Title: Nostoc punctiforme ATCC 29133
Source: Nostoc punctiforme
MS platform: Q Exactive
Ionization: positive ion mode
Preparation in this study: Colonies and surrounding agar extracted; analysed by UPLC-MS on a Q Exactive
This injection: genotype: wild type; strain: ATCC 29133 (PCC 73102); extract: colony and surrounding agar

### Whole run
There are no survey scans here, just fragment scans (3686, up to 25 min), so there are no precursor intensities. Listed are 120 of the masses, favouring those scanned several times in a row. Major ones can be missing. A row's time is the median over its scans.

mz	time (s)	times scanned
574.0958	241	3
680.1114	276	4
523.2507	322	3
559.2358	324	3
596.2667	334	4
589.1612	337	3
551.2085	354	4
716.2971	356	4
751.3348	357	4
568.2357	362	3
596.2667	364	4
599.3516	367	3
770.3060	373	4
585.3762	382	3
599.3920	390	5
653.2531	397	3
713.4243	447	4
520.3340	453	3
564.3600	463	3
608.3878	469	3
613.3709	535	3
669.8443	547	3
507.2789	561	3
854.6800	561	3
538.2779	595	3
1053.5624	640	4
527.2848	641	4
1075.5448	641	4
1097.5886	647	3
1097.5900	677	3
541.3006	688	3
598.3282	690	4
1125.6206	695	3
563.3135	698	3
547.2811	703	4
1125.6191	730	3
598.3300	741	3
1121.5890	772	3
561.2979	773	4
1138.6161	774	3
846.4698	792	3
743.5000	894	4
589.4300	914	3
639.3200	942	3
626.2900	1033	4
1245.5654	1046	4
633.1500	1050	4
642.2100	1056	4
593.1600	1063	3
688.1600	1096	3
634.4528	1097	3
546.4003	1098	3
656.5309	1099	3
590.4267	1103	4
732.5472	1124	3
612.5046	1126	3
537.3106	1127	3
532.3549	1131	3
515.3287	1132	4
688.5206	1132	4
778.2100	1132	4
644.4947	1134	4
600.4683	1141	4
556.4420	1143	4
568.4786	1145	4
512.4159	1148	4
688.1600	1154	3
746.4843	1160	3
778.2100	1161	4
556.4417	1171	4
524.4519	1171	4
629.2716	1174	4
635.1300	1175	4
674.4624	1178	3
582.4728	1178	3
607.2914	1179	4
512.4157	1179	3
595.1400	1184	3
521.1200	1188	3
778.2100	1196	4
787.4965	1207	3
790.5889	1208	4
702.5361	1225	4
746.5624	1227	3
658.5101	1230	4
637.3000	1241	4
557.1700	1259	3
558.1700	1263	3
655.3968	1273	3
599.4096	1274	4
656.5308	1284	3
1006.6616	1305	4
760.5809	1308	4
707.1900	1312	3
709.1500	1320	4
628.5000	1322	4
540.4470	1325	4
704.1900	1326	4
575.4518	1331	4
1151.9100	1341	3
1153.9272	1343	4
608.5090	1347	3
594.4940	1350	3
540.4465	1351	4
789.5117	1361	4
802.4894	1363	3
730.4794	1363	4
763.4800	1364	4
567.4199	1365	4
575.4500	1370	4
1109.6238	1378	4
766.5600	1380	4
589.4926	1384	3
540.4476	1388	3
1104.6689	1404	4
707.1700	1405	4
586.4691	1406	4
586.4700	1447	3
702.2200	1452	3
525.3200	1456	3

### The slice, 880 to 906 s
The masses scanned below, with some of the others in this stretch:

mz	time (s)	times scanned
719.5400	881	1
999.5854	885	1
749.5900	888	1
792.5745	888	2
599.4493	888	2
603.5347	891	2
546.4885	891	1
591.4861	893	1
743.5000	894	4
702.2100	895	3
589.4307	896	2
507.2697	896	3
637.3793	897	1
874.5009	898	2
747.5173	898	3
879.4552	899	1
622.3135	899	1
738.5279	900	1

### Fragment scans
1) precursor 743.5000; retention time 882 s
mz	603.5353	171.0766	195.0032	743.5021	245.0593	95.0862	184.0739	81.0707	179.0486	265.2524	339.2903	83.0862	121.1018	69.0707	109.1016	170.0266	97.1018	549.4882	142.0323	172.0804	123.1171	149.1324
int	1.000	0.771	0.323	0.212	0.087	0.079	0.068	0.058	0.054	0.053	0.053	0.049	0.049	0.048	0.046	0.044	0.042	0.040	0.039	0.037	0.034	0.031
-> Small ions: 171.0766 C7H11N2O3+, 95.0862 C7H11+, 81.0707 C6H9+.

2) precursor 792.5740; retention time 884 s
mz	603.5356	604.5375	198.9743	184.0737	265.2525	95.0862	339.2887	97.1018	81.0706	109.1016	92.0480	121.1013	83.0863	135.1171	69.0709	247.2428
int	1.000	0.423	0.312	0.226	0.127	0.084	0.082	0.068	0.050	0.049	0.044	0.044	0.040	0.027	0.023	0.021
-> Tentative composition C42H83NO10P+. Estimated probability 0.89. Likely class: Glycerophospholipids.
Peak formulas, by exact mass:
- 81.0706 C6H9+
- 95.0862 C7H11+
- 97.1018 C7H13+
- 109.1016 C8H13+
- 121.1013 C9H13+
- 184.0737 C5H15NO4P+
- 265.2525 C18H33O+
- 603.5356 C39H71O4+

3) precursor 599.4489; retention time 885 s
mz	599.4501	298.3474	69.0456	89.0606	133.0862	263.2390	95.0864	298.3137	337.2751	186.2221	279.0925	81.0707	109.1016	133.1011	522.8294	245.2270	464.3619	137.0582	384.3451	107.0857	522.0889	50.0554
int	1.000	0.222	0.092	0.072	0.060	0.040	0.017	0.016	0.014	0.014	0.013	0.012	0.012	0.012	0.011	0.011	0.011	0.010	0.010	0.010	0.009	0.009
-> Composition C32H64NaO8+; not identified further. Another ion of the same compound would help confirm this.

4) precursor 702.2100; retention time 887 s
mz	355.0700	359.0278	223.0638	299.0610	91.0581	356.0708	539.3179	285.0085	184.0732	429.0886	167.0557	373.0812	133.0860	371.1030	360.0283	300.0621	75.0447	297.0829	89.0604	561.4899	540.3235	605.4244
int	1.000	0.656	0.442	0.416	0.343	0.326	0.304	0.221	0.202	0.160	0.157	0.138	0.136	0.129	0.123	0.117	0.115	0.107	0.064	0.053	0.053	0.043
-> Likely siloxane background ion. Estimated probability 0.95.

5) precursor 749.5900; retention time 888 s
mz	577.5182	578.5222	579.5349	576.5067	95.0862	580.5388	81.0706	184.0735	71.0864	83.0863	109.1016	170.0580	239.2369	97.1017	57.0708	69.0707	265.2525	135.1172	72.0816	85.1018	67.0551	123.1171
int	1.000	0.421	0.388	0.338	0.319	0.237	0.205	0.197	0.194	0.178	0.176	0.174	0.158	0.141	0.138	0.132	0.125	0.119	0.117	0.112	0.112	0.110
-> Small ions: 135.1172 C10H15+, 123.1171 C9H15+, 109.1016 C8H13+, 97.1017 C7H13+, 95.0862 C7H11+, 85.1018 C6H13+, 83.0863 C6H11+, 81.0706 C6H9+, 72.0816 C4H10N+, 71.0864 C5H11+, 69.0707 C5H9+, 67.0551 C5H7+, 57.0708 C4H9+.

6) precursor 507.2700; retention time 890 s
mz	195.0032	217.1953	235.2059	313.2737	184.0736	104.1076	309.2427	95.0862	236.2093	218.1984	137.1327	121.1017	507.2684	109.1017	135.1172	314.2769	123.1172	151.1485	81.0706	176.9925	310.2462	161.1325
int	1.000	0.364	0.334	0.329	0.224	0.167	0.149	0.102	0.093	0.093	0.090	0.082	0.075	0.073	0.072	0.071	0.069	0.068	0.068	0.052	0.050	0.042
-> Likely the lipid LPG 16:0 (C22H45O9P, [M+Na]+). This scan alone may not settle the call. Estimated probability 0.75.
Peak formulas, by exact mass:
- 81.0706 C6H9+
- 95.0862 C7H11+
- 109.1017 C8H13+
- 121.1017 C9H13+
- 123.1172 C9H15+
- 135.1172 C10H15+
- 137.1327 C10H17+
- 151.1485 C11H19+
- 161.1325 C12H17+
- 176.9925 C3H7NaO5P+
- 195.0032 C3H9NaO6P+
- 217.1953 C16H25+
- 235.2059 C16H27O+
- 313.2737 C19H37O3+
- 507.2684 C22H45NaO9P+ precursor

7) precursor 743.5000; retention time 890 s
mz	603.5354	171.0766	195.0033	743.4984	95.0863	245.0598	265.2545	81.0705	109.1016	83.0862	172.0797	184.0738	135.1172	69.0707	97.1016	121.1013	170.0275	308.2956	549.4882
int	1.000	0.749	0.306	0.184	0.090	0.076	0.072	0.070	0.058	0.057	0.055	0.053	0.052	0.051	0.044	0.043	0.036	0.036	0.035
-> Small ions: 171.0766 C7H11N2O3+, 135.1172 C10H15+, 109.1016 C8H13+, 95.0863 C7H11+, 83.0862 C6H11+, 81.0705 C6H9+, 69.0707 C5H9+.

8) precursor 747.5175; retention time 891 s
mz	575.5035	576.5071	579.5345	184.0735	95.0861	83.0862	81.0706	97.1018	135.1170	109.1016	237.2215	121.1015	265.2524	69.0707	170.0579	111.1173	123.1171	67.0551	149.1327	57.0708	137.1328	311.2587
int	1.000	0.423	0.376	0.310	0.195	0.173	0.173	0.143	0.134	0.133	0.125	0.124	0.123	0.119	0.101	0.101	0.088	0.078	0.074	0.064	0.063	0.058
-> Formula candidates: C40H76O10P+, score 0.59; C42H71N2O9+, score 0.11. If right, neutral C40H75O10P, [M+H]+. Under C40H76O10P+: fragment formulas: 579.5345 C37H71O4+, 575.5035 C37H67O4+, 311.2587 C19H35O3+, 237.2215 C16H29O+, 149.1327 C11H17+, 137.1328 C10H17+, 135.1170 C10H15+, 123.1171 C9H15+, 121.1015 C9H13+, 111.1173 C8H15+, 109.1016 C8H13+, 97.1018 C7H13+, 95.0861 C7H11+, 83.0862 C6H11+, 81.0706 C6H9+, 69.0707 C5H9+, 67.0551 C5H7+, 57.0708 C4H9+.

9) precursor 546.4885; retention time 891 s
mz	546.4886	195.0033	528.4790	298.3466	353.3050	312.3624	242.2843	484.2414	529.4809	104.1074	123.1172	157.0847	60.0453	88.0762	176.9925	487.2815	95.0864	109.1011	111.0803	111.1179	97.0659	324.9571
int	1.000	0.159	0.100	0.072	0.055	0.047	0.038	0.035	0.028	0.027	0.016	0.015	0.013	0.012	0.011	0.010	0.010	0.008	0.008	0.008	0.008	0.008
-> Tentative composition C35H64NO3+.

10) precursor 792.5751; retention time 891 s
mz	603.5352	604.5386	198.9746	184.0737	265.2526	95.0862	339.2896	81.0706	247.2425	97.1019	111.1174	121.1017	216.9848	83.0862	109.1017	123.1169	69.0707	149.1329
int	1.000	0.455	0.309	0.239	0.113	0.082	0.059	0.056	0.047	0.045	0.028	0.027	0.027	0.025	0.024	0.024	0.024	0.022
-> Tentative composition C42H83NO10P+. Estimated probability 0.89. Likely class: Glycerophospholipids.
Peak formulas, by exact mass:
- 81.0706 C6H9+
- 95.0862 C7H11+
- 97.1019 C7H13+
- 184.0737 C5H15NO4P+
- 247.2425 C18H31+
- 265.2526 C18H33O+
- 339.2896 C21H39O3+
- 603.5352 C39H71O4+

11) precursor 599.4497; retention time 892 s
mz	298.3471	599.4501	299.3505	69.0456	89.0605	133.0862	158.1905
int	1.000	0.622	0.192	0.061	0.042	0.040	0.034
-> Composition C32H64NaO8+; not identified further. Another ion of the same compound would help confirm this. Much of the strong signal is not assigned to this ion.

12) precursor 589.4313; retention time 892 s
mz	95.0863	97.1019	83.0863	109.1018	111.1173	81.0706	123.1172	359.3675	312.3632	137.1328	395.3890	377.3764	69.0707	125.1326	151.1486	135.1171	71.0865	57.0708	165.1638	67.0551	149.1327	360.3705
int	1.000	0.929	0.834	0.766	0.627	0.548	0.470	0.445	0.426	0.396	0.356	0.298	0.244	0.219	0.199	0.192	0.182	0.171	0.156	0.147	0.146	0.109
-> Formula candidates: C32H61O9+, score 0.72. If right, neutral C32H60O9, [M+H]+. Under C32H61O9+: assigned ions: 395.3890 C26H51O2+, 359.3675 C26H47+, 165.1638 C12H21+, 151.1486 C11H19+, 149.1327 C11H17+, 137.1328 C10H17+, 135.1171 C10H15+, 125.1326 C9H17+, 123.1172 C9H15+, 111.1173 C8H15+, 109.1018 C8H13+, 97.1019 C7H13+, 95.0863 C7H11+, 83.0863 C6H11+, 81.0706 C6H9+, 71.0865 C5H11+, 69.0707 C5H9+, 67.0551 C5H7+, 57.0708 C4H9+.

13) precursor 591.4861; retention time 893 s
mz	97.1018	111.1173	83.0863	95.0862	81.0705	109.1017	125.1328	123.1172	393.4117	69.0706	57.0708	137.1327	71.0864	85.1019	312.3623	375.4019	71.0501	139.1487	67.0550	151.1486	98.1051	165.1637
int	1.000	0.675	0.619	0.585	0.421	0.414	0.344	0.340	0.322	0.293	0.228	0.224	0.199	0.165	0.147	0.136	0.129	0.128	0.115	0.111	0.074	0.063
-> C33H67O8+; most likely C33H66O8 as [M+H]+. No structure assigned. Estimated probability 0.77.
Peak formulas, by exact mass:
- 57.0708 C4H9+
- 67.0550 C5H7+
- 69.0706 C5H9+
- 71.0501 C4H7O+
- 71.0864 C5H11+
- 81.0705 C6H9+
- 83.0863 C6H11+
- 85.1019 C6H13+
- 95.0862 C7H11+
- 97.1018 C7H13+
- 109.1017 C8H13+
- 111.1173 C8H15+
- 123.1172 C9H15+
- 125.1328 C9H17+
- 137.1327 C10H17+
- 139.1487 C10H19+
- 151.1486 C11H19+
- 165.1637 C12H21+
- 393.4117 C27H53O+

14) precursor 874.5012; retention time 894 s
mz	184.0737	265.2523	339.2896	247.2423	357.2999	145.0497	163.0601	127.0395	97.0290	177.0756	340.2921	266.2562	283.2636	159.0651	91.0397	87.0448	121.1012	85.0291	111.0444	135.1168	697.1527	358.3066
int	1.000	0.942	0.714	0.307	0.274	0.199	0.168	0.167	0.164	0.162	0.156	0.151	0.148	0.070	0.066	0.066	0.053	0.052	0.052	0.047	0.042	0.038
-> Small ions: 121.1012 C9H13+, 97.0290 C5H5O2+, 91.0397 C3H7O3+, 87.0448 C4H7O2+, 85.0291 C4H5O2+.

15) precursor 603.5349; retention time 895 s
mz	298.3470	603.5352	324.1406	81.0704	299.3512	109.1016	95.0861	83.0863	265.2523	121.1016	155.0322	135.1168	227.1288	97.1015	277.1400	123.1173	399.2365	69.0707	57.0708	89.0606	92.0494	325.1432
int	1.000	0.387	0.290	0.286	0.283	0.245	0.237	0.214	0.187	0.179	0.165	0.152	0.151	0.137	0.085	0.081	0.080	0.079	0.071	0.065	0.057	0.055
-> Small ions: 135.1168 C10H15+, 123.1173 C9H15+, 121.1016 C9H13+, 109.1016 C8H13+, 97.1015 C7H13+, 95.0861 C7H11+, 92.0494 C6H6N+, 89.0606 C4H9O2+, 83.0863 C6H11+, 81.0704 C6H9+, 69.0707 C5H9+, 57.0708 C4H9+.

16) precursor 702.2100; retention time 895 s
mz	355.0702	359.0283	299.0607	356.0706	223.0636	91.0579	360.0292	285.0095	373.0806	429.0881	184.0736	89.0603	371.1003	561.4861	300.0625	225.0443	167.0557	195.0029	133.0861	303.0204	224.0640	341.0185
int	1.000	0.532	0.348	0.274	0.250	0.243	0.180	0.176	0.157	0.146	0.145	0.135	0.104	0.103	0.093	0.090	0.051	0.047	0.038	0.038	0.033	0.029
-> Likely siloxane background ion. Estimated probability 0.95.

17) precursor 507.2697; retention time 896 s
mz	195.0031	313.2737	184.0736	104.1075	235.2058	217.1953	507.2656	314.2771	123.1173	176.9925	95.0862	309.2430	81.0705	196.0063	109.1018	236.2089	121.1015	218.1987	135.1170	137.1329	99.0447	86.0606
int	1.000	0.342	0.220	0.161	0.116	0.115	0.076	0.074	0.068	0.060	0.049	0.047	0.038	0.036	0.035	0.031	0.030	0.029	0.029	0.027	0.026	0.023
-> Likely the lipid LPG 16:0 (C22H45O9P, [M+Na]+). Estimated probability 0.77.
Peak formulas, by exact mass:
- 95.0862 C7H11+
- 123.1173 C9H15+
- 176.9925 C3H7NaO5P+
- 195.0031 C3H9NaO6P+
- 217.1953 C16H25+
- 235.2058 C16H27O+
- 313.2737 C19H37O3+

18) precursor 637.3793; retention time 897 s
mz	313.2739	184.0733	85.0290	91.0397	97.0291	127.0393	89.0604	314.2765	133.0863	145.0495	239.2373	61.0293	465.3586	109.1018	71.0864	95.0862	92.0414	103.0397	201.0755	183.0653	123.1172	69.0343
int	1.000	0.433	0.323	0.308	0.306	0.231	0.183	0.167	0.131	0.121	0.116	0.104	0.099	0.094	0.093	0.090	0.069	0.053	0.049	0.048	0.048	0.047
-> Mass differences fit C12H20O10 to 313.2739. Small ions: 109.1018 C8H13+, 103.0397 C4H7O3+, 97.0291 C5H5O2+, 95.0862 C7H11+, 91.0397 C3H7O3+, 89.0604 C4H9O2+, 85.0290 C4H5O2+, 71.0864 C5H11+, 61.0293 C2H5O2+. Possible markers: 89.0604 (polyethylene glycol unit).

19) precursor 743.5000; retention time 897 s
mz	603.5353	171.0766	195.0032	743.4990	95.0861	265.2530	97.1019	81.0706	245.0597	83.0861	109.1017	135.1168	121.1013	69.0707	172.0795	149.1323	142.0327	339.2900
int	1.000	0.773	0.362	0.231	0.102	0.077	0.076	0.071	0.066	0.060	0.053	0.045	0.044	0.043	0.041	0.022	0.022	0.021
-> Small ions: 171.0766 C7H11N2O3+, 109.1017 C8H13+, 97.1019 C7H13+, 95.0861 C7H11+, 83.0861 C6H11+, 81.0706 C6H9+.

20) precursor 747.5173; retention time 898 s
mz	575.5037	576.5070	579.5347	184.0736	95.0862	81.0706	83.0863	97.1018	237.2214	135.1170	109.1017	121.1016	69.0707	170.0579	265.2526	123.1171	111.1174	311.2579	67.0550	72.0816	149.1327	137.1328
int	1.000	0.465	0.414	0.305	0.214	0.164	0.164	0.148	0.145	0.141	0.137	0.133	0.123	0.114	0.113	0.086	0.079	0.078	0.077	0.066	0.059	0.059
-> Formula candidates: C40H76O10P+, score 0.58; C42H71N2O9+, score 0.11. If right, neutral C40H75O10P, [M+H]+. Under C40H76O10P+: peaks explained: 579.5347 C37H71O4+, 575.5037 C37H67O4+, 265.2526 C18H33O+, 237.2214 C16H29O+, 149.1327 C11H17+, 137.1328 C10H17+, 135.1170 C10H15+, 123.1171 C9H15+, 121.1016 C9H13+, 111.1174 C8H15+, 109.1017 C8H13+, 97.1018 C7H13+, 95.0862 C7H11+, 83.0863 C6H11+, 81.0706 C6H9+, 69.0707 C5H9+, 67.0550 C5H7+.

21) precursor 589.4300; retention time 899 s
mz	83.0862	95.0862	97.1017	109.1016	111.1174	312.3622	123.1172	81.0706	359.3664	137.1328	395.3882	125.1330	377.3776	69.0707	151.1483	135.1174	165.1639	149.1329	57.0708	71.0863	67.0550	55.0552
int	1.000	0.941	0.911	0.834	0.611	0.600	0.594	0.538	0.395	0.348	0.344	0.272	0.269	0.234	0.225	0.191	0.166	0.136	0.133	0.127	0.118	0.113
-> Small ions: 165.1639 C12H21+, 151.1483 C11H19+, 149.1329 C11H17+, 137.1328 C10H17+, 135.1174 C10H15+, 125.1330 C9H17+, 123.1172 C9H15+, 111.1174 C8H15+, 109.1016 C8H13+, 97.1017 C7H13+, 95.0862 C7H11+, 83.0862 C6H11+, 81.0706 C6H9+, 71.0863 C5H11+, 69.0707 C5H9+, 67.0550 C5H7+, 57.0708 C4H9+, 55.0552 C4H7+. Formula candidates: C32H61O9+, score 0.25; C36H61O4S+, score 0.13.

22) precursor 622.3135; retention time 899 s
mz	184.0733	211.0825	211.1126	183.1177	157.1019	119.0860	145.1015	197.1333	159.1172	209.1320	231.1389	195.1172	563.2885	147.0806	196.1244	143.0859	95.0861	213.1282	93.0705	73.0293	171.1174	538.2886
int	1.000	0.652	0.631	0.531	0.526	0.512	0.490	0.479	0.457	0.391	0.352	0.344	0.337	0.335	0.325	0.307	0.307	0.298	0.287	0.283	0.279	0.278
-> Small ions: 171.1174 C13H15+, 159.1172 C12H15+, 157.1019 C12H13+, 145.1015 C11H13+, 143.0859 C11H11+, 119.0860 C9H11+, 95.0861 C7H11+, 93.0705 C7H9+, 73.0293 C3H5O2+.

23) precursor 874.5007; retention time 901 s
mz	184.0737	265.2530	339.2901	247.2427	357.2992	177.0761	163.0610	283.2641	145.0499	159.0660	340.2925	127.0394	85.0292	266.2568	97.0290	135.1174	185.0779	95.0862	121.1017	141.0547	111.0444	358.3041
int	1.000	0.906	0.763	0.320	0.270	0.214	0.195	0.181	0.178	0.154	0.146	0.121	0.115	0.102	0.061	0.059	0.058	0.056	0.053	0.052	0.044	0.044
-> Small ions: 135.1174 C10H15+, 121.1017 C9H13+, 97.0290 C5H5O2+, 95.0862 C7H11+, 85.0292 C4H5O2+.

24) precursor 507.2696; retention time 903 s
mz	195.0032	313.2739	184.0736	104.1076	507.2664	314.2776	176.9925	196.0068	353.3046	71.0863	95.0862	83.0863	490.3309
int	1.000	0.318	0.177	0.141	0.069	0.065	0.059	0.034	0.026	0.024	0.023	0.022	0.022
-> A weak lead: LPG 16:0, C22H45O9P, [M+Na]+. Estimated probability 0.51.
Peak formulas, by exact mass:
- 176.9925 C3H7NaO5P+
- 195.0032 C3H9NaO6P+
- 313.2739 C19H37O3+
- 507.2664 C22H45NaO9P+ precursor

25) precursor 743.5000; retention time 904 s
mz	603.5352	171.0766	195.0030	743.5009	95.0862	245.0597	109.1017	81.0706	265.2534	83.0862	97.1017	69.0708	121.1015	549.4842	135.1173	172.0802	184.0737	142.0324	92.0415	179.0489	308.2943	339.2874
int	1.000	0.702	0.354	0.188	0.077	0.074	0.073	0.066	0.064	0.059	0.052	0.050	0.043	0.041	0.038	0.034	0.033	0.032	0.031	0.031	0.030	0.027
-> Small ions: 171.0766 C7H11N2O3+, 109.1017 C8H13+, 97.1017 C7H13+, 95.0862 C7H11+, 83.0862 C6H11+, 81.0706 C6H9+, 69.0708 C5H9+.

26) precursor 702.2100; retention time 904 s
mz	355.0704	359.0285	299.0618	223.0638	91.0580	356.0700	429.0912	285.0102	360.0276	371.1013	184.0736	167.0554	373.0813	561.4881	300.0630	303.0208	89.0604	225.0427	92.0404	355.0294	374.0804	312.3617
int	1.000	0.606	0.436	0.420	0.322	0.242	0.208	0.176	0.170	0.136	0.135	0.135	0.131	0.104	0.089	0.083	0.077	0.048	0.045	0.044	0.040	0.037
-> Likely siloxane background ion. Estimated probability 0.95.

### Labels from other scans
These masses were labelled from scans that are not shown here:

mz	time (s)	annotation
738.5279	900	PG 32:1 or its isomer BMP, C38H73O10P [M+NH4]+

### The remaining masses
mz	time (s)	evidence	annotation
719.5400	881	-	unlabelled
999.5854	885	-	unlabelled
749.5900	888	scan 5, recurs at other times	unlabelled (perhaps background, or a peak's tail)
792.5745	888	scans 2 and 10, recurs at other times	tentatively C42H83NO10P+ (perhaps background, or a peak's tail)
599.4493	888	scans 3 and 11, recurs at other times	probably C32H64NaO8+ (perhaps background, or a peak's tail)
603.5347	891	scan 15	unlabelled
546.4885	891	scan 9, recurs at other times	tentatively C35H64NO3+ (perhaps background, or a peak's tail)
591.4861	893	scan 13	probably C33H66O8 [M+H]+
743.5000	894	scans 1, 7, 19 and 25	unlabelled
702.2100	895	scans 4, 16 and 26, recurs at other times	probably a siloxane background ion (perhaps background, or a peak's tail)
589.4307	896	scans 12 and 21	unlabelled
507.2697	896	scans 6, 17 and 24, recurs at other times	likely LPG 16:0, C22H45O9P [M+Na]+ (perhaps background, or a peak's tail)
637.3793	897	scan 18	unlabelled
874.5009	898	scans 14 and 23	unlabelled
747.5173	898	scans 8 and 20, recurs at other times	unlabelled (perhaps background, or a peak's tail)
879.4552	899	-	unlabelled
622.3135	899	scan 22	unlabelled